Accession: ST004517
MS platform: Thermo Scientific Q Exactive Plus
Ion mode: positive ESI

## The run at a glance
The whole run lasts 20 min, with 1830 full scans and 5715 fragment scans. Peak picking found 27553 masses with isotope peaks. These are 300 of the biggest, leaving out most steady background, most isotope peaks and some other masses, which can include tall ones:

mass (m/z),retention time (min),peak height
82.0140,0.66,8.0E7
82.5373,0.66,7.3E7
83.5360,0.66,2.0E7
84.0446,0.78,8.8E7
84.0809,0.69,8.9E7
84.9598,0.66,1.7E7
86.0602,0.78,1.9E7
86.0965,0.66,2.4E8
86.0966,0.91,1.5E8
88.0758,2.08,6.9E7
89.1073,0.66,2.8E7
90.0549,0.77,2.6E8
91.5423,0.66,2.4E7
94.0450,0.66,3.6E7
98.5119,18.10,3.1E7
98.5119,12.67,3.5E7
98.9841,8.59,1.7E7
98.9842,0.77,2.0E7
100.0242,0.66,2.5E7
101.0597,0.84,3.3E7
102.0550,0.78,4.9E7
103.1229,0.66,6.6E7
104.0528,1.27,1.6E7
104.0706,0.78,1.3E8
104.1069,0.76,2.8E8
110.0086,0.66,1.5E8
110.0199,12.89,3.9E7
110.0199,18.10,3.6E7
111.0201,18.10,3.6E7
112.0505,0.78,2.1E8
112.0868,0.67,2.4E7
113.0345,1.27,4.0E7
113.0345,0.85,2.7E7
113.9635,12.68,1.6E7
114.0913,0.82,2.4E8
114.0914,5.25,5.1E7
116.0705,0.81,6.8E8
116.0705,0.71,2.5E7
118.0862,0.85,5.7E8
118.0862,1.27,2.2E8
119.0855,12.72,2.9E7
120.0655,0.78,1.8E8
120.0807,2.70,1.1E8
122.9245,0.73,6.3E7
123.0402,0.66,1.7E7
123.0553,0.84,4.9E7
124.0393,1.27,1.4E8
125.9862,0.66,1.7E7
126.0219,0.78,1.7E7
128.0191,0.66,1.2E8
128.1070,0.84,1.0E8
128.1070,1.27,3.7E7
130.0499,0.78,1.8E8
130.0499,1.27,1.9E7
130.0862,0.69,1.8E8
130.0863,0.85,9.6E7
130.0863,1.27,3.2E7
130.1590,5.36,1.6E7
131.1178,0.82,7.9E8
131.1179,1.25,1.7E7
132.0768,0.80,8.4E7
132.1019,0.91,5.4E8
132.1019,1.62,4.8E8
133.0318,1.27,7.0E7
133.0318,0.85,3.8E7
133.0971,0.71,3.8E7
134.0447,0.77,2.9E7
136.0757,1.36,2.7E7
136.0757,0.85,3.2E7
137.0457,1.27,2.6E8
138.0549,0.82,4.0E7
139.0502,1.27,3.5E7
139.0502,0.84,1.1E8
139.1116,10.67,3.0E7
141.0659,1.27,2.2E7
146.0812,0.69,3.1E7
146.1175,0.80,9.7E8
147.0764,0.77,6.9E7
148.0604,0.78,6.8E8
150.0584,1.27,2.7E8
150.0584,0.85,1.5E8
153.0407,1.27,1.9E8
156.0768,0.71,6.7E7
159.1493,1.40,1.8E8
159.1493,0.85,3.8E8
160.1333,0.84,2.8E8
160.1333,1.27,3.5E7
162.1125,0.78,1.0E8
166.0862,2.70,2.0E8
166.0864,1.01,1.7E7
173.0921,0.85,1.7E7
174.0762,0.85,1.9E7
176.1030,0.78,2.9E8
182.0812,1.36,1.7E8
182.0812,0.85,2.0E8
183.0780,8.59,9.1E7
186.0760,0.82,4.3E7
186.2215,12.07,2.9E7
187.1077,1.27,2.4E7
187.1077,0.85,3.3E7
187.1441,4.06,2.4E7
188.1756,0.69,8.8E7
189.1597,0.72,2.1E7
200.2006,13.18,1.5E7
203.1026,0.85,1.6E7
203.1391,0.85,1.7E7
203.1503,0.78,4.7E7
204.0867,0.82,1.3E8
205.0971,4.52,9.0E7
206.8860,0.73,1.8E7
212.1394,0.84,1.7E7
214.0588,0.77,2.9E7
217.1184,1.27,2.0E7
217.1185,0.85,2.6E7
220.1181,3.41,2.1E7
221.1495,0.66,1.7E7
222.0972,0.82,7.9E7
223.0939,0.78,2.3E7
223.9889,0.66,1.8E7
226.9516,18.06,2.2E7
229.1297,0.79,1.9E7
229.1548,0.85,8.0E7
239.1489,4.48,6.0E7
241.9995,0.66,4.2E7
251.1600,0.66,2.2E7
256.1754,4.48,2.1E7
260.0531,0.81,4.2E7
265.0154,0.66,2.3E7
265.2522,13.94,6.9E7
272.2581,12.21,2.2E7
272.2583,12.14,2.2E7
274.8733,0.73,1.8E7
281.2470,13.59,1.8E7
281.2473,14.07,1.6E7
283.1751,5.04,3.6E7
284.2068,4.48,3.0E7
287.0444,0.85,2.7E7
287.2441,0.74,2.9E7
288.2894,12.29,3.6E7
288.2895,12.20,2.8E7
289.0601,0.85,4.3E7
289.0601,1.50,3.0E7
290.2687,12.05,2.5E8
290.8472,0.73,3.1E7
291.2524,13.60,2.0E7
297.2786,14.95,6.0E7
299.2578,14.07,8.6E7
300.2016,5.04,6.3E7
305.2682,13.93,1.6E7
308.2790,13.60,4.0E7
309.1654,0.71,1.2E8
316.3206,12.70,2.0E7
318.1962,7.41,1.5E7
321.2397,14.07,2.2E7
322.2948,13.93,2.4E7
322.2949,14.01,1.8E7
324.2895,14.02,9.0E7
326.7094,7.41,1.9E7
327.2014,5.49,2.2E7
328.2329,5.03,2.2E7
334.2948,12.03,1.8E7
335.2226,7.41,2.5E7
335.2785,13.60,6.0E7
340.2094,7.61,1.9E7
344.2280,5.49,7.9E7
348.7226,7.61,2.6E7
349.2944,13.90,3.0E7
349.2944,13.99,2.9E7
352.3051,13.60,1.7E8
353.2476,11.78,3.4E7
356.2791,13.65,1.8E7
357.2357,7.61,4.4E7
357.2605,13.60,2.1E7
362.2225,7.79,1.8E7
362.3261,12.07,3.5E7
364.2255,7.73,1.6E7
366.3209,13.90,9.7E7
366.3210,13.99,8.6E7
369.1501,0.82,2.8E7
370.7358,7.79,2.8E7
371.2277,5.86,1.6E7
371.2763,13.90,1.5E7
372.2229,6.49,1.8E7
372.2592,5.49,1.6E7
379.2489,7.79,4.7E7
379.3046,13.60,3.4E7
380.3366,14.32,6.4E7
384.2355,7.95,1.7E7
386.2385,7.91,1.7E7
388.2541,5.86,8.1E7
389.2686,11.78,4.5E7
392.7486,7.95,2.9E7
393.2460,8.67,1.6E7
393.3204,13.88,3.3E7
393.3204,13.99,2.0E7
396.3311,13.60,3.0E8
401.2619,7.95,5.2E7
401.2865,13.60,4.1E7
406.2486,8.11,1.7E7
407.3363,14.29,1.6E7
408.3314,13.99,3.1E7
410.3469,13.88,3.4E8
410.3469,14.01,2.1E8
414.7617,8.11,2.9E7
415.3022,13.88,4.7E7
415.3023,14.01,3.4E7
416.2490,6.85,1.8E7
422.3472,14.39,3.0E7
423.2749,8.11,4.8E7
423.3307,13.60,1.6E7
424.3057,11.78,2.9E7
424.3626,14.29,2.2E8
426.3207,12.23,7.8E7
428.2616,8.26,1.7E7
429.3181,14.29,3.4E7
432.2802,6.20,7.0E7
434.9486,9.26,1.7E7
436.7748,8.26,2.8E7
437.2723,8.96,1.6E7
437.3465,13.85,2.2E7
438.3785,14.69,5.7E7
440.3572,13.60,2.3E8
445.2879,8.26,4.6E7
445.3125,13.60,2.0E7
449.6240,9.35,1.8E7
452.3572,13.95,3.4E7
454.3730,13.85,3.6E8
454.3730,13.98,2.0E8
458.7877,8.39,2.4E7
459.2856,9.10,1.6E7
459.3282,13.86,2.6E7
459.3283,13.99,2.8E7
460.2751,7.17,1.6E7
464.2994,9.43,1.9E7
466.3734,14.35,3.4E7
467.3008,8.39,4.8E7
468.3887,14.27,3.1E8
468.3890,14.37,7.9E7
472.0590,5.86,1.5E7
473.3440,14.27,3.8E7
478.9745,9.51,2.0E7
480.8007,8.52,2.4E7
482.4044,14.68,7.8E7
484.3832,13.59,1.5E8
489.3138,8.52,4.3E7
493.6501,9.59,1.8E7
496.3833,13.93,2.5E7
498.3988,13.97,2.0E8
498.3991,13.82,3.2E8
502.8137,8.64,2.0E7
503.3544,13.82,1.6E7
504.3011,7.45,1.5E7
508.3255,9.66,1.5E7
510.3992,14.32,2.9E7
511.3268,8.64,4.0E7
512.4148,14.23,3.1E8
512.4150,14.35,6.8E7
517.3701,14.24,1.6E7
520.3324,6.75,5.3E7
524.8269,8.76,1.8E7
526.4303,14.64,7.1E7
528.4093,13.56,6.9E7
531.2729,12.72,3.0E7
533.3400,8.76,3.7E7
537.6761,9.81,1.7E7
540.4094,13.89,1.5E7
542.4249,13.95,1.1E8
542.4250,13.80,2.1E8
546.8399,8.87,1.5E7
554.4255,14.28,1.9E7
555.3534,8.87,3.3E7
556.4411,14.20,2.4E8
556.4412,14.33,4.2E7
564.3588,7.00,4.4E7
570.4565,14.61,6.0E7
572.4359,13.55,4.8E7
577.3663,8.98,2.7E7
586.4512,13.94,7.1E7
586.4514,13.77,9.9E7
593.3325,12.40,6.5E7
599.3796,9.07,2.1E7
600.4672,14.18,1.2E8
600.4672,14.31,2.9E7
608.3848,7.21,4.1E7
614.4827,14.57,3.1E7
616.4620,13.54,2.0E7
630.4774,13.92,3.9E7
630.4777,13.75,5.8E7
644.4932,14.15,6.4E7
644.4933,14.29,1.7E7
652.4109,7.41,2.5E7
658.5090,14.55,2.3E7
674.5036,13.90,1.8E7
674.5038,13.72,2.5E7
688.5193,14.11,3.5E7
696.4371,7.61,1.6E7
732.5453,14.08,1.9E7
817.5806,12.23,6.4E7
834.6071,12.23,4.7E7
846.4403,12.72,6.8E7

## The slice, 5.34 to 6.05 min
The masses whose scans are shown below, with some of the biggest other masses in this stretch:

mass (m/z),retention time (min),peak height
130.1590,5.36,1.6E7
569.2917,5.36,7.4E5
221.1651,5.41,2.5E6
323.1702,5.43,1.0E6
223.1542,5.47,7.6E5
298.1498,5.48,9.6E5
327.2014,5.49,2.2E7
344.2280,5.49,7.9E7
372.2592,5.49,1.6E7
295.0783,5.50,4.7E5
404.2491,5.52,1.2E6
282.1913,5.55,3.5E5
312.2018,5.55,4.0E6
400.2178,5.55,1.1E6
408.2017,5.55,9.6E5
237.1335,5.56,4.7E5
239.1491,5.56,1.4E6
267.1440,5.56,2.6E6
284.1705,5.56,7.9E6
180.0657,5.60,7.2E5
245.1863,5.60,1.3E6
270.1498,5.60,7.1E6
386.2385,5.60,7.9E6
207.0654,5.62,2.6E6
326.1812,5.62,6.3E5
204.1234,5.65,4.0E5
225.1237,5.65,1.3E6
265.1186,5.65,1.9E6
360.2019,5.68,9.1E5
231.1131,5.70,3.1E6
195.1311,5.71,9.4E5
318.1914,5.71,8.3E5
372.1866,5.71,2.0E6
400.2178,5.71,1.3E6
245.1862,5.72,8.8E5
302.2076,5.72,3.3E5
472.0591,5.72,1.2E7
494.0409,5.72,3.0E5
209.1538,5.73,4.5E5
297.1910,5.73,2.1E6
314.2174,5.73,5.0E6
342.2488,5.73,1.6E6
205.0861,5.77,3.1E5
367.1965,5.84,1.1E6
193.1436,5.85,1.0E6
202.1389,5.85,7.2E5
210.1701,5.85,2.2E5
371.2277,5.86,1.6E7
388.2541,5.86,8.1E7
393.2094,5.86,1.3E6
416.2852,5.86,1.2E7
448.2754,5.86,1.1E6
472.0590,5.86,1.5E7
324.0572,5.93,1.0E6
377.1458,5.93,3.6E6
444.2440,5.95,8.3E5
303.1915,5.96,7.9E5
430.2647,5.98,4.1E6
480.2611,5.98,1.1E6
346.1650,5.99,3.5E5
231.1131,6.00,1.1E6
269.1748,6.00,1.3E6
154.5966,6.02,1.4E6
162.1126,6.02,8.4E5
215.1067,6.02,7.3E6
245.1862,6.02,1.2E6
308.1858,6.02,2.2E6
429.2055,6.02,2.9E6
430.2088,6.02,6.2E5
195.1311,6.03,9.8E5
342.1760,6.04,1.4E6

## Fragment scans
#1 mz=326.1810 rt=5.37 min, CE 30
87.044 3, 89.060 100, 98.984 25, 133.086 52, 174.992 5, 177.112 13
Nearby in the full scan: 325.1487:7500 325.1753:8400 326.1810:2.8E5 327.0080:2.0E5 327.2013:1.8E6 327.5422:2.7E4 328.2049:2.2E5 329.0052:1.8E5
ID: Ion formula C13H28NO8+; adduct and structure open. Estimated probability 0.92.
Annotated peaks:
  89.060 C4H9O2+
  177.112 C8H17O4+

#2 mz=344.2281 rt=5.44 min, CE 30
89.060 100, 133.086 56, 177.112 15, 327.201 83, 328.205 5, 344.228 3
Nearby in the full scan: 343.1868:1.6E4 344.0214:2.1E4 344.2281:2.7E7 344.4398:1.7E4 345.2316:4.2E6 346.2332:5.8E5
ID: Best structure, with high confidence: heptaethylene glycol, OCCOCCOCCOCCOCCOCCOCCO (C14H30O8, [M+NH4]+). Estimated probability 0.96. Likely class: Organooxygen compounds.
Annotated peaks:
  89.060 C4H9O2+ (*CCOCCO)
  177.112 C8H17O4+ (*CCOCCOCCOCCO)
  327.201 C14H31O8+
  344.228 C14H34NO8+ precursor
Ranked candidates for C14H30O8 [M+NH4]+:
  0.96 heptaethylene glycol, OCCOCCOCCOCCOCCOCCOCCO
  0.04 other

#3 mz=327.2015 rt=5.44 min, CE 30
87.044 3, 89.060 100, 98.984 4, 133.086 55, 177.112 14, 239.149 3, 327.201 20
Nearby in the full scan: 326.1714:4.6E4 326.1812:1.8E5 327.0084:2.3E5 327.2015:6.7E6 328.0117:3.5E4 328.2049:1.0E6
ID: Appears at about the same time as scan 2, and together they fit one molecule, C14H30O8, as [M+NH4]+ there and [M+H]+ here. The ion is then C14H31O8+.
Annotated peaks:
  89.060 C4H9O2+
  177.112 C8H17O4+
  327.201 C14H31O8+ precursor

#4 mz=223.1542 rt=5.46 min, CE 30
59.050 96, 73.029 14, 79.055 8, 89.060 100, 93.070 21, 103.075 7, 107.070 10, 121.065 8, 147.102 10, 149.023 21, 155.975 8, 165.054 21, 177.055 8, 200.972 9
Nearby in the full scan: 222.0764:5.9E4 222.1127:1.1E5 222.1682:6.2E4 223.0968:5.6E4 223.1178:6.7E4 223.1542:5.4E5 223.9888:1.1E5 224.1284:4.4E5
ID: Ion C10H23O5+, likely [M+H]+ of C10H22O5; structure open. Estimated probability 0.96. Likely class: Organooxygen compounds.
Annotated peaks:
  59.050 C3H7O+
  73.029 C3H5O2+
  79.055 C6H7+
  89.060 C4H9O2+
  93.070 C7H9+
  103.075 C5H11O2+
  107.070 C4H11O3+
  121.065 C8H9O+
  147.102 C7H15O3+
Ranked candidates for C10H22O5 [M+H]+:
  0.13 CC(O)COC(C)COCCOCCO (in silico)
  0.04 2-[2-[2-(2-hydroxyethoxy)ethoxy]propoxy]propan-1-ol, CC(CO)OCC(C)OCCOCCO
  0.04 Tetraglyme, COCCOCCOCCOCCOC
  0.79 other

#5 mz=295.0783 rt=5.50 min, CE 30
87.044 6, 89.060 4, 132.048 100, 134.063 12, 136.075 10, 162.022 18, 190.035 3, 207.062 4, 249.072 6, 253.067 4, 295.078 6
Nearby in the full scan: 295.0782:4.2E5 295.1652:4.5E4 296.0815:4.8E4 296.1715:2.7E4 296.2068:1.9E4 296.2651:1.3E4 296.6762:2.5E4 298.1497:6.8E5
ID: Ion C10H19N2O4S2+, likely [M+H]+ of C10H18N2O4S2; structure open. Estimated probability 0.71. Likely class: Carboxylic acids and derivatives.
Annotated peaks:
  87.044 C4H7O2+
  132.048 C5H10NOS+
  134.063 C5H12NOS+
  136.075 C8H10NO+
  162.022 C5H8NO3S+
  249.072 C9H17N2O2S2+
  295.078 C10H19N2O4S2+ precursor
Ranked candidates for C10H18N2O4S2 [M+H]+:
  0.39 2-acetamido-3-(2-acetamidopropyldisulfanyl)propanoic acid, CC(=O)NC(C)CSSCC(NC(C)=O)C(=O)O
  0.61 other

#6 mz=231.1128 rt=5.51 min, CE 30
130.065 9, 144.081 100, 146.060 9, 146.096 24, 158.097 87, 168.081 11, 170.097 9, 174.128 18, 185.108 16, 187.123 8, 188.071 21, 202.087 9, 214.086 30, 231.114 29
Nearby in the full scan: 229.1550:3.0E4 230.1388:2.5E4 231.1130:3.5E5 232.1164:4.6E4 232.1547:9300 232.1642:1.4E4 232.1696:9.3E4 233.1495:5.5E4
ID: Formula C13H14N2O2, ion [M+H]+. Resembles Tetrahydroharman-3-carboxylic acid (CC1NC(C(=O)O)Cc2c1[nH]c1ccccc21) but not peak for peak; possibly an isomer.
Annotated peaks:
  130.065 C9H8N+
  144.081 C10H10N+
  146.060 C9H8NO+
  158.097 C11H12N+
  168.081 C12H10N+
  170.097 C12H12N+
  185.108 C12H13N2+
  187.123 C12H15N2+
  188.071 C11H10NO2+
  214.086 C13H12NO2+
  231.114 C13H15N2O2+ precursor

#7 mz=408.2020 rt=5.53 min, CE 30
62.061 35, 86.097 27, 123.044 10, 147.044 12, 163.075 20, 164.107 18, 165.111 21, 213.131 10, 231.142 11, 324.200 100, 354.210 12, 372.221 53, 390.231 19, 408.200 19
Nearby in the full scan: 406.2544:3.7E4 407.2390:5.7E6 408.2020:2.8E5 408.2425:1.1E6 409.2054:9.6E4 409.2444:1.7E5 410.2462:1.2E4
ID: Fragments with one fitting formula: 164.107 C10H14NO+, 123.044 C7H7O2+, 86.097 C5H12N+, 62.061 C2H8NO+. Often a marker: 86.097 (leucine or isoleucine immonium); isomers are possible. Formula: undetermined. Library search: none. The spectrum may be mixed.

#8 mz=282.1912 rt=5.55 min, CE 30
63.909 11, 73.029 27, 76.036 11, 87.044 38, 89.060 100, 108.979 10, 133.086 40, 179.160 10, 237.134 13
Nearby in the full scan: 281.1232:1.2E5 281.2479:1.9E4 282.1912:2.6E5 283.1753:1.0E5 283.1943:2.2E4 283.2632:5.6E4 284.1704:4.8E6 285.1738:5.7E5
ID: Ion formula C12H28NO6+; adduct and structure open. Estimated probability 0.99.
Annotated peaks:
  73.029 C3H5O2+
  87.044 C4H7O2+
  89.060 C4H9O2+
  237.134 C10H21O6+

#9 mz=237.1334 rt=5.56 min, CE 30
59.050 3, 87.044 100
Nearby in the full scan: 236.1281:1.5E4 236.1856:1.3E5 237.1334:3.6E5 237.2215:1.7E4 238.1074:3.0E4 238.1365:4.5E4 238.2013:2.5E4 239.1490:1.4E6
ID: Appears at about the same time as scan 8, which has this ion among its fragments, so it may be a piece broken off in the ion source. Going by this scan only: Ion C10H21O6+, likely [M+H]+ of C10H20O6; structure open. Estimated probability 1.00.
Annotated peaks:
  87.044 C4H7O2+

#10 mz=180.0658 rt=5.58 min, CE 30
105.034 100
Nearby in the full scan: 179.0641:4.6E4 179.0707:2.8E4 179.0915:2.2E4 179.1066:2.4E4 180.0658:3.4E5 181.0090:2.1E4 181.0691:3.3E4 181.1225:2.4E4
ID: Ion formula C9H10NO3+; adduct and structure open. Estimated probability 1.00. Likely class: Benzene and substituted derivatives.
Annotated peaks:
  105.034 C7H5O+

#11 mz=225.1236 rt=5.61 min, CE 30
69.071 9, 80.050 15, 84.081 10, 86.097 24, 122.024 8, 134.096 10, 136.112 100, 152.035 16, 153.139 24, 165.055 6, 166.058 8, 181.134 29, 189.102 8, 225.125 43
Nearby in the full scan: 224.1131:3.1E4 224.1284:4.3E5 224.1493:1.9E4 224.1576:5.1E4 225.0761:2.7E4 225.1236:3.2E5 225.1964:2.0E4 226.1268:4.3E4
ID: Ion C11H17N2O3+, likely [M+H]+ of C11H16N2O3; structure open. Estimated probability 0.93.
Annotated peaks:
  69.071 C5H9+
  80.050 C5H6N+
  84.081 C5H10N+
  86.097 C5H12N+
  122.024 C6H4NO2+
  134.096 C9H12N+
  136.112 C9H14N+
  152.035 C7H6NO3+
  153.139 C9H17N2+
  165.055 C9H9O3+
  181.134 C10H17N2O+
  189.102 C11H13N2O+
  225.125 C11H17N2O3+ precursor
Ranked candidates for C11H16N2O3 [M+H]+:
  0.12 NCCCCCn1c(C=O)ccc1C(=O)O (in silico)
  0.88 other

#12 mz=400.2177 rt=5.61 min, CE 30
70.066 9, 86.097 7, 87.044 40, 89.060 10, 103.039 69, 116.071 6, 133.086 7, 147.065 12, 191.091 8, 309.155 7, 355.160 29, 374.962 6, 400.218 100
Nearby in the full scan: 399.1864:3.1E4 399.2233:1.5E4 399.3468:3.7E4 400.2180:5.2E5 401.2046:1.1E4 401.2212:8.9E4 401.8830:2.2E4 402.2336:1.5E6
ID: Tentative composition C16H34NO10+. Estimated probability 0.75. Likely class: Carboxylic acids and derivatives.
Annotated peaks:
  87.044 C4H7O2+
  89.060 C4H9O2+
  103.039 C4H7O3+
  147.065 C6H11O4+
  191.091 C8H15O5+
  309.155 C13H25O8+
  355.160 C14H27O10+
  400.218 C16H34NO10+ precursor

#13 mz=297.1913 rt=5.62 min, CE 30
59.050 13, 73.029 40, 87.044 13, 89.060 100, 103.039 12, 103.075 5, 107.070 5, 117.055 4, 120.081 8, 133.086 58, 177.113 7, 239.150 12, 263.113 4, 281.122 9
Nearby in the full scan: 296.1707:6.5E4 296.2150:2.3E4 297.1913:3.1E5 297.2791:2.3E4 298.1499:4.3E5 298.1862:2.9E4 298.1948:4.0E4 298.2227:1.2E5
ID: Ion C13H29O7+, likely [M+H]+ of C13H28O7; structure open. Estimated probability 0.95. Likely class: Organooxygen compounds.
Annotated peaks:
  59.050 C3H7O+
  73.029 C3H5O2+
  87.044 C4H7O2+
  89.060 C4H9O2+
  103.039 C4H7O3+
  103.075 C5H11O2+
  107.070 C4H11O3+
  117.055 C5H9O3+
  177.113 C8H17O4+
  239.150 C10H23O6+
Ranked candidates for C13H28O7 [M+H]+:
  0.19 hexaethylene glycol monomethyl ether, COCCOCCOCCOCCOCCOCCO
  0.11 CC(CO)OCCOCCOCCOCCOCCO (in silico)
  0.10 OCCCOCCOCCOCCOCCOCCO
  0.09 CC(O)COCCOCCOCCOCCOCCO
  0.51 other

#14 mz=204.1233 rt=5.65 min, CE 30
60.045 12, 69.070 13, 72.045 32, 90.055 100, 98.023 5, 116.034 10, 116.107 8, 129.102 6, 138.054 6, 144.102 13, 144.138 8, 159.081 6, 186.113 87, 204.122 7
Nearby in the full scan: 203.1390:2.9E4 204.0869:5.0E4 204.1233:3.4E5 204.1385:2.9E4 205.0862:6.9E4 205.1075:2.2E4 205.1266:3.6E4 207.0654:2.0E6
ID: Ion formula C9H18NO4+; adduct and structure open. Estimated probability 1.00.
Annotated peaks:
  60.045 C2H6NO+
  69.070 C5H9+
  72.045 C3H6NO+
  90.055 C3H8NO2+
  98.023 C4H4NO2+
  116.034 C4H6NO3+
  116.107 C6H14NO+
  138.054 C7H8NO2+
  144.102 C7H14NO2+
  186.113 C9H16NO3+
  204.122 C9H18NO4+ precursor

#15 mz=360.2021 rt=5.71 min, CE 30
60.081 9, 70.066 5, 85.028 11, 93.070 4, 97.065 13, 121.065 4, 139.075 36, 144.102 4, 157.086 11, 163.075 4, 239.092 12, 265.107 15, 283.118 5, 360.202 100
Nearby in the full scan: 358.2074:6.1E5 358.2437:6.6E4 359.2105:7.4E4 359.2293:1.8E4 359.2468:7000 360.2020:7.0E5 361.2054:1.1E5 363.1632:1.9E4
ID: Ion C17H30NO7+, likely [M+H]+ of C17H29NO7; structure open. Estimated probability 0.91. Likely class: Fatty Acyls.
Annotated peaks:
  60.081 C3H10N+
  70.066 C4H8N+
  85.028 C4H5O2+
  93.070 C7H9+
  97.065 C6H9O+
  121.065 C8H9O+
  139.075 C8H11O2+
  144.102 C7H14NO2+
  157.086 C8H13O3+
  163.075 C10H11O2+
  265.107 C14H17O5+
  283.118 C14H19O6+
  360.202 C17H30NO7+ precursor

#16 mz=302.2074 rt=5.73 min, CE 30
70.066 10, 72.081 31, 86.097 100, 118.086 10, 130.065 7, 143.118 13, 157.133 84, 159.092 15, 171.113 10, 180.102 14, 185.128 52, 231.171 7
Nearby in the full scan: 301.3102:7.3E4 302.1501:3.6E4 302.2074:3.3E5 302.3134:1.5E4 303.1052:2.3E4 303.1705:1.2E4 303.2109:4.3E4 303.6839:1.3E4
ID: Tentatively Ala-Ile-Val, CCC(C)C(NC(=O)C(C)N)C(=O)NC(C(=O)O)C(C)C or a related isomer (C14H27N3O4, [M+H]+). Estimated probability 0.57.
Annotated peaks:
  70.066 C4H8N+
  72.081 C4H10N+
  86.097 C5H12N+
  118.086 C5H12NO2+
  130.065 C9H8N+
  143.118 C7H15N2O+
  157.133 C8H17N2O+
  159.092 C10H11N2+
  171.113 C8H15N2O2+
  185.128 C9H17N2O2+
  231.171 C11H23N2O3+

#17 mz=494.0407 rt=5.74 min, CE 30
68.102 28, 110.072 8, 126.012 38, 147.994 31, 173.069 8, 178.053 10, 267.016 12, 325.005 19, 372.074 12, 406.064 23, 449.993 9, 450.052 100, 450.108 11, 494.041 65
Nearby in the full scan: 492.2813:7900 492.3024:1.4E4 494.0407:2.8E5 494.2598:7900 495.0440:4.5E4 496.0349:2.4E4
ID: Tentative composition C16H17N5NaO8S2+. Estimated probability 0.58.
Annotated peaks:
  110.072 C5H8N3+
  126.012 C4H4N3S+
  147.994 C4H3N3NaS+
  173.069 C8H10N2NaO+
  178.053 C6H12NO3S+
  372.074 C14H15N5NaO4S+
  450.052 C15H17N5NaO6S2+
  494.041 C16H17N5NaO8S2+ precursor
Ranked candidates for C16H17N5O8S2 [M+Na]+:
  0.39 ceftioxide, CON=C(C(=O)NC1C(=O)N2C(C(=O)O)=C(COC(C)=O)C[S+]([O-])C12)c1csc(N)n1
  0.61 other

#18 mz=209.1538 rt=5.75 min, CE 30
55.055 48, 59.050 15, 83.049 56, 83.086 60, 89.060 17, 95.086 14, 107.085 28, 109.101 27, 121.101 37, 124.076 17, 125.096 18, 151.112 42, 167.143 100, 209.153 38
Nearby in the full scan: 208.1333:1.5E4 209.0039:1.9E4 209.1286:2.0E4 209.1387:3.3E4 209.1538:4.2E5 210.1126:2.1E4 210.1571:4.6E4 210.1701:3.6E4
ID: Ion formula C13H21O2+; adduct and structure open. Estimated probability 1.00.
Annotated peaks:
  55.055 C4H7+
  59.050 C3H7O+
  83.049 C5H7O+
  83.086 C6H11+
  95.086 C7H11+
  107.085 C8H11+
  109.101 C8H13+
  121.101 C9H13+
  125.096 C8H13O+
  151.112 C10H15O+
  167.143 C11H19O+
  209.153 C13H21O2+ precursor

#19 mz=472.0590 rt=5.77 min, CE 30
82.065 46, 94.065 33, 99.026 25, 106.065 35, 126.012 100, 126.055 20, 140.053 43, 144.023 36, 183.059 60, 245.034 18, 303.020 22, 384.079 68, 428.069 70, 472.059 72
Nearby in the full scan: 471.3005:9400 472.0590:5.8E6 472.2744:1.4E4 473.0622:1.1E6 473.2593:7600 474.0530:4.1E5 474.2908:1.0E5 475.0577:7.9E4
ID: Ion C16H18N5O8S2+, likely [M+H]+ of C16H17N5O8S2; structure open. Estimated probability 0.92.
Annotated peaks:
  82.065 C5H8N+
  94.065 C6H8N+
  99.026 C5H7S+
  106.065 C7H8N+
  126.012 C4H4N3S+
  126.055 C6H8NO2+
  140.053 C7H10NS+
  144.023 C4H6N3OS+
  183.059 C8H11N2OS+
  384.079 C14H18N5O4S2+
  428.069 C15H18N5O6S2+
  472.059 C16H18N5O8S2+ precursor
Ranked candidates for C16H17N5O8S2 [M+H]+:
  0.11 CC=C1CSC(C(NC(=O)C(=NOCC(=O)O)c2csc(N)n2)C(=O)O)N=C1C(=O)O
  0.03 CC1OC(=O)C2=C1CSC(C(NC(=O)C(=NOCC(=O)O)c1csc(N)n1)C(=O)O)N2
  0.86 other

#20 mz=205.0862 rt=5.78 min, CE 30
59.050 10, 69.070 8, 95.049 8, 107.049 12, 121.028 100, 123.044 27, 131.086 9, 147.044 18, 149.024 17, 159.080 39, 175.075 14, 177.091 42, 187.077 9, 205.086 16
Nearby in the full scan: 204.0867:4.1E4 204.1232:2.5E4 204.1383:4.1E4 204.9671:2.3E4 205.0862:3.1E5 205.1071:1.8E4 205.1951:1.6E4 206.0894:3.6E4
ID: Ion formula C12H13O3+; adduct and structure open. Estimated probability 0.99.
Annotated peaks:
  59.050 C3H7O+
  69.070 C5H9+
  95.049 C6H7O+
  107.049 C7H7O+
  121.028 C7H5O2+
  123.044 C7H7O2+
  131.086 C10H11+
  147.044 C9H7O2+
  149.024 C8H5O3+
  159.080 C11H11O+
  175.075 C11H11O2+
  177.091 C11H13O2+
  205.086 C12H13O3+ precursor

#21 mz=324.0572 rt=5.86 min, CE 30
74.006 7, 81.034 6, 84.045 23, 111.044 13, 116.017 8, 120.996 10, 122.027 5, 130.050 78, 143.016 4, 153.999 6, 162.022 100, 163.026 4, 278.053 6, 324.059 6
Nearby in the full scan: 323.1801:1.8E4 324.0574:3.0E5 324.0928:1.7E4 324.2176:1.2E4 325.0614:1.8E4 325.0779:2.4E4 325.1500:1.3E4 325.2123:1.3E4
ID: Level 4: C11H17NO6S2 | [M+H]+.
Annotated peaks:
  74.006 C2H4NS+
  81.034 C5H5O+
  84.045 C4H6NO+
  111.044 C6H7O2+
  116.017 C4H6NOS+
  120.996 C3H5O3S+
  122.027 C3H8NO2S+
  130.050 C5H8NO3+
  143.016 C6H7O2S+
  153.999 C3H8NO2S2+
  162.022 C5H8NO3S+
  278.053 C10H16NO4S2+
  324.059 C11H18NO6S2+ precursor

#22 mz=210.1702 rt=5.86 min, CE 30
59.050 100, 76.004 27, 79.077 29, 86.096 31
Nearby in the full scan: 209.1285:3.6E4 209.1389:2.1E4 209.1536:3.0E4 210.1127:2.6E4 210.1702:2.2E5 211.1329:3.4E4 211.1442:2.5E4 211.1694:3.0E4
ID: Tentative composition C9H24NO4+. This ion alone may not settle the call. Estimated probability 0.88.
Annotated peaks:
  59.050 C3H7O+

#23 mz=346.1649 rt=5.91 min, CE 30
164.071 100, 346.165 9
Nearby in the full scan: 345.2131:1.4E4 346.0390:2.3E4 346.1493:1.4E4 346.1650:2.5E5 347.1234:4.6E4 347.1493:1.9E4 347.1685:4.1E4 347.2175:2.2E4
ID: [M+H]+ of C19H23NO5, probably Tretoquinol, COc1cc(CC2NCCc3cc(O)c(O)cc32)cc(OC)c1OC. Estimated probability 0.72. Likely class: Isoquinolines and derivatives.
Annotated peaks:
  164.071 C9H10NO2+ (*C1NCCc2cc(O)c(O)cc21)
  346.165 C19H24NO5+ precursor
Ranked candidates for C19H23NO5 [M+H]+:
  0.72 Tretoquinol, COc1cc(CC2NCCc3cc(O)c(O)cc32)cc(OC)c1OC
  0.07 COc1cc(CC2CNCc3cc(O)c(O)cc32)cc(OC)c1OC
  0.03 COc1cc(OC)c(OC)cc1CC1NCCc2cc(O)c(O)cc21
  0.18 other

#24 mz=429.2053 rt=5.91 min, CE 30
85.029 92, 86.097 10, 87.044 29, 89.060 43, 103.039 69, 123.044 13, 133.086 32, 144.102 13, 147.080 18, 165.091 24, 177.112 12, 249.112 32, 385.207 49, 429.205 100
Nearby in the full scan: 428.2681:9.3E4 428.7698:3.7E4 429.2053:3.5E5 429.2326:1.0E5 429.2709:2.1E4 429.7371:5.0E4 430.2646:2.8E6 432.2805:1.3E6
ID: Fragments with one fitting formula: 144.102 C7H14NO2+, 123.044 C7H7O2+, 103.039 C4H7O3+, 89.060 C4H9O2+, 87.044 C4H7O2+, 86.097 C5H12N+, 85.029 C4H5O2+. Often a marker: 89.060 (polyethylene glycol unit); isomers are possible. Formula: undetermined. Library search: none.

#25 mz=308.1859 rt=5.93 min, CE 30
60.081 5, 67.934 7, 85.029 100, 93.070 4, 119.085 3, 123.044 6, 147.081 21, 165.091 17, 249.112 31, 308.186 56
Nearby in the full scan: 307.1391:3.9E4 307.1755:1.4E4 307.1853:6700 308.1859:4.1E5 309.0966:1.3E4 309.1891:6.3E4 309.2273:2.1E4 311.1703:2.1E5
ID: Ion formula C17H26NO4+; adduct and structure open. Estimated probability 1.00.
Annotated peaks:
  60.081 C3H10N+
  85.029 C4H5O2+
  93.070 C7H9+
  123.044 C7H7O2+
  147.081 C10H11O+
  165.091 C10H13O2+
  249.112 C14H17O4+
  308.186 C17H26NO4+ precursor

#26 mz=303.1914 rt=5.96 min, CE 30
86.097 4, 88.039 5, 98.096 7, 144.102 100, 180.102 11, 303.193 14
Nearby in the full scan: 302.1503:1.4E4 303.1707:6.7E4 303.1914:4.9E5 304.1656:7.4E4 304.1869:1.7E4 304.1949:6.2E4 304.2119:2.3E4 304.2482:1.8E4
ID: Ion C14H27N2O5+, likely [M+H]+ of C14H26N2O5; structure open. Estimated probability 0.97. Likely class: Carboxylic acids and derivatives.
Annotated peaks:
  88.039 C3H6NO2+
  98.096 C6H12N+
  144.102 C7H14NO2+
  303.193 C14H27N2O5+ precursor

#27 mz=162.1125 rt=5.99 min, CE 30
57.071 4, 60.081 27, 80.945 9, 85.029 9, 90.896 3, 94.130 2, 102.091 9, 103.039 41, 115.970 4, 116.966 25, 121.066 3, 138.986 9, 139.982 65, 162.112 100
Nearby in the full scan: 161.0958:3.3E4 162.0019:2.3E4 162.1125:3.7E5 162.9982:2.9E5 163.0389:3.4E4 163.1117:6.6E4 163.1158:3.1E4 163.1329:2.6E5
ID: Ion formula C7H16NO3+; adduct and structure open.

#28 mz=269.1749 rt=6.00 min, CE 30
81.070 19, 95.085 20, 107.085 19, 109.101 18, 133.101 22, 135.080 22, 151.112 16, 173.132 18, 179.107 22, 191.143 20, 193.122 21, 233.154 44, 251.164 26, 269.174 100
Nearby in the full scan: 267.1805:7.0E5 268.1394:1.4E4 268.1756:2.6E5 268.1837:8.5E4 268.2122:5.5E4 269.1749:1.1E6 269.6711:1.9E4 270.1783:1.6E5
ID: Level 3: related to the [M+H]+ ion of Verrucarol, CC1=CC2OC3CC(O)C(C)(C2(CO)CC1)C31CO1, with +H2 (+2.0157 Da). (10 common, 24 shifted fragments) That gives C15H24O4 ([M+H]+). The link is tentative.
Annotated peaks:
  81.070 C6H9+
  95.085 C7H11+
  107.085 C8H11+
  109.101 C8H13+
  135.080 C9H11O+
  173.132 C13H17+
  191.143 C13H19O+
  233.154 C15H21O2+
  251.164 C15H23O3+
  269.174 C15H25O4+ precursor

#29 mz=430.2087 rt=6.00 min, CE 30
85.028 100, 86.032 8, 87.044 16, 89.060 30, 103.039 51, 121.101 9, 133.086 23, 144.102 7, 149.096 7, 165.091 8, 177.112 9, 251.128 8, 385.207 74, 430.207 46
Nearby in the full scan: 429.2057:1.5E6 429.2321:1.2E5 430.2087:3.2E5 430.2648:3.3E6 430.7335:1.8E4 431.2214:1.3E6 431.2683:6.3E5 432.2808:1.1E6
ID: Fragments with one fitting formula: 149.096 C10H13O+, 144.102 C7H14NO2+, 121.101 C9H13+, 103.039 C4H7O3+, 89.060 C4H9O2+, 87.044 C4H7O2+, 85.028 C4H5O2+. Often a marker: 89.060 (polyethylene glycol unit); isomers are possible. Formula: undetermined. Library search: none. The spectrum may be mixed.

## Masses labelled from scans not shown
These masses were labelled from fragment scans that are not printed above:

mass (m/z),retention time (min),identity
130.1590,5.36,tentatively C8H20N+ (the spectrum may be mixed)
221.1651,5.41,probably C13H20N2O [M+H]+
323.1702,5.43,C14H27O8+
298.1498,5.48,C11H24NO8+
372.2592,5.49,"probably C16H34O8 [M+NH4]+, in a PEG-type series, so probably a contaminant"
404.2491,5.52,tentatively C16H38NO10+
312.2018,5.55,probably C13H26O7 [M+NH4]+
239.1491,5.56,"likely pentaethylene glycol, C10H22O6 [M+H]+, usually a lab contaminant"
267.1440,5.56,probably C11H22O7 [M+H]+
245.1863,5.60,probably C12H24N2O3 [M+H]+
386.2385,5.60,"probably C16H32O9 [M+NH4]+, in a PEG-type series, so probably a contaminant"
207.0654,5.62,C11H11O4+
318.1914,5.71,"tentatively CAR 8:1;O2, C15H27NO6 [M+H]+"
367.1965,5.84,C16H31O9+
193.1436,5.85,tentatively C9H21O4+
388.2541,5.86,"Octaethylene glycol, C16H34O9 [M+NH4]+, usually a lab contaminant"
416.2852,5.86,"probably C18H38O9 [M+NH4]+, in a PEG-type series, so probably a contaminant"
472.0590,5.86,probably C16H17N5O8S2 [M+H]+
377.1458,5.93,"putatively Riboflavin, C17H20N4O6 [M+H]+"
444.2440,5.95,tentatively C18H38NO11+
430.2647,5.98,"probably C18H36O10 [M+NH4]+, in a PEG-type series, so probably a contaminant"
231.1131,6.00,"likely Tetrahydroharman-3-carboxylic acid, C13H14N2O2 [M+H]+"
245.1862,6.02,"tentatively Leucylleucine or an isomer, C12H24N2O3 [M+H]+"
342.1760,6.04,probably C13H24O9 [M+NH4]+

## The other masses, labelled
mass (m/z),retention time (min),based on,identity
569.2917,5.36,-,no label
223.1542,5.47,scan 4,probably C10H22O5 [M+H]+
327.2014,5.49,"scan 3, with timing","probably [M+H]+ of the molecule that gives 344.2280 (heptaethylene glycol), usually a lab contaminant"
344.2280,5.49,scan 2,"heptaethylene glycol, C14H30O8 [M+NH4]+, usually a lab contaminant"
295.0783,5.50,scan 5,probably C10H18N2O4S2 [M+H]+
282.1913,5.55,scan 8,C12H28NO6+
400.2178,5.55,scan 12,tentatively C16H34NO10+
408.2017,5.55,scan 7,no label
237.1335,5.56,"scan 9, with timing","C10H21O6+, probably an in-source fragment of the molecule that gives 282.1913 (C12H28NO6+)"
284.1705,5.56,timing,probably [M+NH4]+ of the molecule that gives 267.1440 (C11H22O7)
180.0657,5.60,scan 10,C9H10NO3+
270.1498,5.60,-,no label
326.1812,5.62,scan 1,C13H28NO8+
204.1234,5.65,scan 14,C9H18NO4+
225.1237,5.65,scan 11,probably C11H16N2O3 [M+H]+
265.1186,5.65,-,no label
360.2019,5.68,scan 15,probably C17H29NO7 [M+H]+
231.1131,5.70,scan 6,"tentatively Tetrahydroharman-3-carboxylic acid or an isomer, C13H14N2O2 [M+H]+"
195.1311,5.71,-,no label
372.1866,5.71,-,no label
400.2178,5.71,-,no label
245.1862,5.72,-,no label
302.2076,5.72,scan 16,"tentatively Ala-Ile-Val or an isomer, C14H27N3O4 [M+H]+"
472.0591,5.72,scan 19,probably C16H17N5O8S2 [M+H]+
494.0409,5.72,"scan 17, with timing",probably [M+Na]+ of the molecule that gives 472.0591 (C16H17N5O8S2)
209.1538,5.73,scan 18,C13H21O2+
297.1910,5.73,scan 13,probably C13H28O7 [M+H]+
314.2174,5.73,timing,probably [M+NH4]+ of the molecule that gives 297.1910 (C13H28O7)
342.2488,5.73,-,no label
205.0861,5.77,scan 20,C12H13O3+
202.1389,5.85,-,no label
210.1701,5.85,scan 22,tentatively C9H24NO4+
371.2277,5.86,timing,"probably [M+H]+ of the molecule that gives 388.2541 (Octaethylene glycol), usually a lab contaminant"
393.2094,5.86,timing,"probably [M+Na]+ of the molecule that gives 388.2541 (Octaethylene glycol), usually a lab contaminant"
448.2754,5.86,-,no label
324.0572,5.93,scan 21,probably C11H17NO6S2 [M+H]+
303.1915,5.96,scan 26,probably C14H26N2O5 [M+H]+
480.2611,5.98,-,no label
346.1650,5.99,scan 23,"likely Tretoquinol, C19H23NO5 [M+H]+"
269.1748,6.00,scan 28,probably C15H24O4 [M+H]+
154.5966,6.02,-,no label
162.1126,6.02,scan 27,probably C7H16NO3+
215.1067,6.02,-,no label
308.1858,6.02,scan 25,C17H26NO4+
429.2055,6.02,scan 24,no label
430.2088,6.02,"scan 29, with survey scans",probably an isotope peak of 429.2055
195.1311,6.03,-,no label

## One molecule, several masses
- At 5.49 min, 2 masses probably come from one molecule, heptaethylene glycol (C14H30O8), usually a lab contaminant: 344.2280 [M+NH4]+ and 327.2014 [M+H]+.
- At 5.56 min, 2 masses probably come from one molecule, C11H22O7: 267.1440 [M+H]+ and 284.1705 [M+NH4]+.
- At 5.72 min, 2 masses probably come from one molecule, C16H17N5O8S2: 472.0591 [M+H]+ and 494.0409 [M+Na]+.
- At 5.73 min, 2 masses probably come from one molecule, C13H28O7: 297.1910 [M+H]+ and 314.2174 [M+NH4]+.
- At 5.86 min, 3 masses probably come from one molecule, Octaethylene glycol (C16H34O9), usually a lab contaminant: 388.2541 [M+NH4]+, 371.2277 [M+H]+ and 393.2094 [M+Na]+.